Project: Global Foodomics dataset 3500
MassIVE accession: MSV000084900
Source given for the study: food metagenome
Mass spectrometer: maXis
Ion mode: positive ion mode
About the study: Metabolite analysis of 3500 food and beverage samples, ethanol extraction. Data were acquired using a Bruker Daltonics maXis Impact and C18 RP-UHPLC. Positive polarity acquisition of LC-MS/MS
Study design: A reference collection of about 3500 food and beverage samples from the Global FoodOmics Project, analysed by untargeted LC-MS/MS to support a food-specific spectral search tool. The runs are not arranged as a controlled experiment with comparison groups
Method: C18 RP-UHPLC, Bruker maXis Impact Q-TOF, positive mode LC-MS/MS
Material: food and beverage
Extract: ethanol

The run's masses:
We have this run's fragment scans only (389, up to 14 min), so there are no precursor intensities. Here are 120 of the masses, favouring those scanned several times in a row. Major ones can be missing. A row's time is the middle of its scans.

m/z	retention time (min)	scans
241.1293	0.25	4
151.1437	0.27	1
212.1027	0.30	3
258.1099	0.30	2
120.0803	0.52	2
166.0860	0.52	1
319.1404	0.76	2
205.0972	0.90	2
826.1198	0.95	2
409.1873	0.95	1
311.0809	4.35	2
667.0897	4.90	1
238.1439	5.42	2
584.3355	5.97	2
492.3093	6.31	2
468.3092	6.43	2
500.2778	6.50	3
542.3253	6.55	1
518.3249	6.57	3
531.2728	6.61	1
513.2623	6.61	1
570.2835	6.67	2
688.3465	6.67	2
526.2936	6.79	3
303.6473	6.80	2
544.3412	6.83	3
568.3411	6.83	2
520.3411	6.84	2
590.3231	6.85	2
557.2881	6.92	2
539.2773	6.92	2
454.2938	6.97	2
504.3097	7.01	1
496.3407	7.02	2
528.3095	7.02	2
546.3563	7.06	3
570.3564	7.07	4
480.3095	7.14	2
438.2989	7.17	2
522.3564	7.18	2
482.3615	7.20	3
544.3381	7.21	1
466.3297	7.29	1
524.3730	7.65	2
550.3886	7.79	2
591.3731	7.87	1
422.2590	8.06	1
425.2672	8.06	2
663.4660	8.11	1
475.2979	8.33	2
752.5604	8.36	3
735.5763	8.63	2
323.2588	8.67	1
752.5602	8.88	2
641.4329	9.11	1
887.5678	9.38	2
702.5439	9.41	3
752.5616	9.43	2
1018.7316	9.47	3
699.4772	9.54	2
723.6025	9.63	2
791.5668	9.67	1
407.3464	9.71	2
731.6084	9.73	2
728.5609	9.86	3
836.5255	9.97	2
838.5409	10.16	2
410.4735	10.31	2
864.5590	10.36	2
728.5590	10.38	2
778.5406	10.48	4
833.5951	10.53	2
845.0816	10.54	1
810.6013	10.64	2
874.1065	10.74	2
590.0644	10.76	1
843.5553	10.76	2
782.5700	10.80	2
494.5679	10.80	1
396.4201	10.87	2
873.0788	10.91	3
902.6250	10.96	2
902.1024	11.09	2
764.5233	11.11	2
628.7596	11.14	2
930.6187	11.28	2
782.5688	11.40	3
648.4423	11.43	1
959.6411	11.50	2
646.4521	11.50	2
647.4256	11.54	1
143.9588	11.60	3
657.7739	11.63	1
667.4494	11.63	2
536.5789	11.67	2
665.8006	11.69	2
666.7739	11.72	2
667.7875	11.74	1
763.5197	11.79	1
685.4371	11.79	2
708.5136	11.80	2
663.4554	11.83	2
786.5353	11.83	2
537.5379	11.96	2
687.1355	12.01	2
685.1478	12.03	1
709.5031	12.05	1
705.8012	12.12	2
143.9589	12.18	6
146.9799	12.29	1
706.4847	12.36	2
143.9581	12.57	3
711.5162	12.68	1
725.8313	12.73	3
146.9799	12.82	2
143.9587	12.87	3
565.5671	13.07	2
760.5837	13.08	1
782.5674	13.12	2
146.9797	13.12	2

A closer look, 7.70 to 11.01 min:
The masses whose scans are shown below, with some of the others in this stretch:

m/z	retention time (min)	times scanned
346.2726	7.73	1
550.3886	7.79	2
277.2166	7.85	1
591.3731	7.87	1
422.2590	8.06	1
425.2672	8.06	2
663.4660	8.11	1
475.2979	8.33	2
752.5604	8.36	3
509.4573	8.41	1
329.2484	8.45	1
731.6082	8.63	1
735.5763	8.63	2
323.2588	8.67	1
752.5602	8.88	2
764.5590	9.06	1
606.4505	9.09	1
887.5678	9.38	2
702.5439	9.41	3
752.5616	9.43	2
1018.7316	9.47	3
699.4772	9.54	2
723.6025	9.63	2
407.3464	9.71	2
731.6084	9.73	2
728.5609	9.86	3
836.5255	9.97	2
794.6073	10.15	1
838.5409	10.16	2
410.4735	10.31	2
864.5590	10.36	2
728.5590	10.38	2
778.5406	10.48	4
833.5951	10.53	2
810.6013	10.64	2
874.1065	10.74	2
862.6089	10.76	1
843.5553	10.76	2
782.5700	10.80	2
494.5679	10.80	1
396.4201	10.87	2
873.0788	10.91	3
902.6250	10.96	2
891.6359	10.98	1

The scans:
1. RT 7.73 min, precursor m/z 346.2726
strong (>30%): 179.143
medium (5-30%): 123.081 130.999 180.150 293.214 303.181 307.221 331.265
Probably NAE 18:2, C20H37NO2, as [M+Na]+. Another ion of the same compound would help confirm this. Confidence 0.75.

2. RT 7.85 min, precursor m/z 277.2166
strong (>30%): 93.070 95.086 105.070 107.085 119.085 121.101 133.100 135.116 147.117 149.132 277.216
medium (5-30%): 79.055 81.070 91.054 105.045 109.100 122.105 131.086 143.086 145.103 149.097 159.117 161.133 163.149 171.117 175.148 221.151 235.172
The ion is C18H29O2+. Confidence 1.00.

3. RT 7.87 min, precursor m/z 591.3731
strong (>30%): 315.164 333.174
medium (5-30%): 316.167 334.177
Ion formula probably C30H55O11+. A better scan would help confirm this. Confidence 0.79.
Structure candidates for C30H56O12 [M+H-H2O]+, most likely first: 17% CCCCCCCCCCCCCCCCCC(=O)OCC1OC(OC2(CO)OC(CO)C(O)C2O)C(O)C(O)C1O; 6% CCCCCCCCCCCCCCCCCC(=O)OCC1(OC2OC(CO)C(O)C(O)C2O)OC(CO)C(O)C1O; 77% other

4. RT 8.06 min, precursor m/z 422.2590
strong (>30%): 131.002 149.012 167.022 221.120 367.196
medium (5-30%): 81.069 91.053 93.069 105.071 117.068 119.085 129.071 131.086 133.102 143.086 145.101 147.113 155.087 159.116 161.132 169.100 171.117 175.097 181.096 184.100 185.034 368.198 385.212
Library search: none. Formula: undetermined. By mass alone: 145.101 C11H13+, 133.102 C10H13+, 131.086 C10H11+, 129.071 C10H9+, 91.053 C7H7+.

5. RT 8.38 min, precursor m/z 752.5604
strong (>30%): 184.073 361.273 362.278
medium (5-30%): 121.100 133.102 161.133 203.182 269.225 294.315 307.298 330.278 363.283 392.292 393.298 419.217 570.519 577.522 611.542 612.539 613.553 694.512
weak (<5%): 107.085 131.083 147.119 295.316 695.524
Peaks explained: 611.542 C41H71O3+, 361.273 C23H37O3+, 307.298 C21H39O+, 269.225 C20H29+, 161.133 C12H17+, 121.100 C9H13+. The ion is C43H79NO7P+. Confidence 0.99. Likely class: Glycerophospholipids.

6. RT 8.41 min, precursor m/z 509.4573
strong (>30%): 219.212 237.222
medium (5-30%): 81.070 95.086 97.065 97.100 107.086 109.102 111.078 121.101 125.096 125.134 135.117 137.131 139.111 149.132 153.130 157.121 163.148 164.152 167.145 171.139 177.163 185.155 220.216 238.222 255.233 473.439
Peaks explained: 237.222 C16H29O+, 149.132 C11H17+, 135.117 C10H15+. The ion is C32H61O4+. Confidence 1.00.

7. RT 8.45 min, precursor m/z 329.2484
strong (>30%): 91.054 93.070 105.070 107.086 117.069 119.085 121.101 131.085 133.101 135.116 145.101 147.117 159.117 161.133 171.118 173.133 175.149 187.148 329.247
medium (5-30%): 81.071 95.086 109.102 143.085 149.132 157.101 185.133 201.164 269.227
Assigned product ions: 147.117 C11H15+, 145.101 C11H13+, 133.101 C10H13+, 131.085 C10H11+, 119.085 C9H11+, 105.070 C8H9+. The ion is C22H33O2+. Confidence 1.00. Likely class: Fatty Acyls.

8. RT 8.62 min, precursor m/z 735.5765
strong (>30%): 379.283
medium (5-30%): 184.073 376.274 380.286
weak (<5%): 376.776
The ion is C42H80NaO8+. Confidence 0.95. Likely class: Glycerolipids.

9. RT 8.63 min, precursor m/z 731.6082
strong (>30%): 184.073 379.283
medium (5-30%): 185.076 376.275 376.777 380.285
Lipid: SM 36:1;O2 (C41H83N2O6P, [M+H]+).

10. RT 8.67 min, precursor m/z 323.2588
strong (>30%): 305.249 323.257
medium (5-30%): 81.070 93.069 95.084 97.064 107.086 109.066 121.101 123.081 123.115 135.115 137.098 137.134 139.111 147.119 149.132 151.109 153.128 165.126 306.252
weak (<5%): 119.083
Peaks explained: 305.249 C20H33O2+, 149.132 C11H17+, 139.111 C9H15O+, 121.101 C9H13+. Ion C20H35O3+, likely [M+H]+ of C20H34O3; structure open. Confidence 0.96.
Structure candidates for C20H34O3 [M+H]+, most likely first: 47% CCCc1oc(CCCCCCCCCCC(=O)O)c(C)c1C; 4% CC1=C(CCC(C)CCCC(C)CC(=O)O)C(C)(C)CCC1=O; 49% other

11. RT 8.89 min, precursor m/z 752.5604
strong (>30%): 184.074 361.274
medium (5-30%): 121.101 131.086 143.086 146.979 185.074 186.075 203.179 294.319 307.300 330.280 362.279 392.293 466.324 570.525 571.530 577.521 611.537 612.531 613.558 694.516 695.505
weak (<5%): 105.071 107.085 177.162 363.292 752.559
Peaks explained: 694.516 C40H73NO6P+, 361.274 C23H37O3+. The ion is C43H79NO7P+. Confidence 0.98. Likely class: Glycerophospholipids.

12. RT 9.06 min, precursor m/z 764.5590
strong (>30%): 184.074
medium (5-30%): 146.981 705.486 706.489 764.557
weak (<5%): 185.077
Fragments: 705.486 C39H71NaO7P+, 146.981 C2H5NaO4P+. Ion formula probably C42H80NNaO7P+. Confidence 0.64.

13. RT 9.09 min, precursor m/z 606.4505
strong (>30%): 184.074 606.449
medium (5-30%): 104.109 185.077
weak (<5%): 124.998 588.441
A weak lead: LPC 24:1, C32H64NO7P, [M+H]+. Confidence 0.60.

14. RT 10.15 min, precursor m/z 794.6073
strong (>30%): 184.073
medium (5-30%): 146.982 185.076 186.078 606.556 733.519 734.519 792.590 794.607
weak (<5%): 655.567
Ion formula probably C46H85NO7P+. Confidence 0.63. Likely class: Glycerophospholipids.

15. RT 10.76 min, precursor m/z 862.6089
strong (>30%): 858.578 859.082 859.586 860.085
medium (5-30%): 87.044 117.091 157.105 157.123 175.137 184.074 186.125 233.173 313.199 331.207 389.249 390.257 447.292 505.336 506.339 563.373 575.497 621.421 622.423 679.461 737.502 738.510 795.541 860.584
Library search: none. Formula: undetermined. By mass alone: 117.091 C6H13O2+, 87.044 C4H7O2+.

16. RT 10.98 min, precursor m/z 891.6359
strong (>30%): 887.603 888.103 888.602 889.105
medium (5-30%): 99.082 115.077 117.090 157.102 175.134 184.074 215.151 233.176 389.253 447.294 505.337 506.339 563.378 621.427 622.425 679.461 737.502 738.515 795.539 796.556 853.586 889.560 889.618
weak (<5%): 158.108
Reads as siloxane background ion. A better scan would help confirm this. Confidence 0.93.

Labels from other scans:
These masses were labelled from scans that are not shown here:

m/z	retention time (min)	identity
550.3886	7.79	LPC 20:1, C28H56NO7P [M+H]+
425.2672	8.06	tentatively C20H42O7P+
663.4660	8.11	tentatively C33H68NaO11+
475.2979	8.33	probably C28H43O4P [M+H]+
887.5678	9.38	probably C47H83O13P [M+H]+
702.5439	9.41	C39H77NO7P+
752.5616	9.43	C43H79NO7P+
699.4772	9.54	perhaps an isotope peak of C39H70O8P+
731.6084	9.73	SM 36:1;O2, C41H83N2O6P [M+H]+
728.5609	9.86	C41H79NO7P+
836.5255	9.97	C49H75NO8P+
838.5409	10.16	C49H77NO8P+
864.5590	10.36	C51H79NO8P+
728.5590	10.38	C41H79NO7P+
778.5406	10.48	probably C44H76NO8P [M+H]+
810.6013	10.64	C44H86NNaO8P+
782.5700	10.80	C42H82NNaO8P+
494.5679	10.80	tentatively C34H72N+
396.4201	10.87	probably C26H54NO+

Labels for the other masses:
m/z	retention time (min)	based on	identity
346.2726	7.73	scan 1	likely NAE 18:2, C20H37NO2 [M+Na]+
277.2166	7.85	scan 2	C18H29O2+
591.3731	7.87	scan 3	tentatively C30H55O11+
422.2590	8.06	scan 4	unlabelled
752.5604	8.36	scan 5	C43H79NO7P+
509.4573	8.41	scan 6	C32H61O4+
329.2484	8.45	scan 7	C22H33O2+
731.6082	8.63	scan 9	SM 36:1;O2, C41H83N2O6P [M+H]+
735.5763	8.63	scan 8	C42H80NaO8+
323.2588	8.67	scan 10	probably C20H34O3 [M+H]+
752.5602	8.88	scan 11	C43H79NO7P+
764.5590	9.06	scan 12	tentatively C42H80NNaO7P+
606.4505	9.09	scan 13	tentatively LPC 24:1, C32H64NO7P [M+H]+
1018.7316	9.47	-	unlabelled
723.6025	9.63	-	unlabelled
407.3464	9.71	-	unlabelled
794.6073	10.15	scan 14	tentatively C46H85NO7P+
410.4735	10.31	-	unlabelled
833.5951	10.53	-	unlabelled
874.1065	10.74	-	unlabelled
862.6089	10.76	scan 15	unlabelled
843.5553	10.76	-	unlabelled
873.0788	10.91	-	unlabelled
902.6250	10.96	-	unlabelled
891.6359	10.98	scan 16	probably a siloxane background ion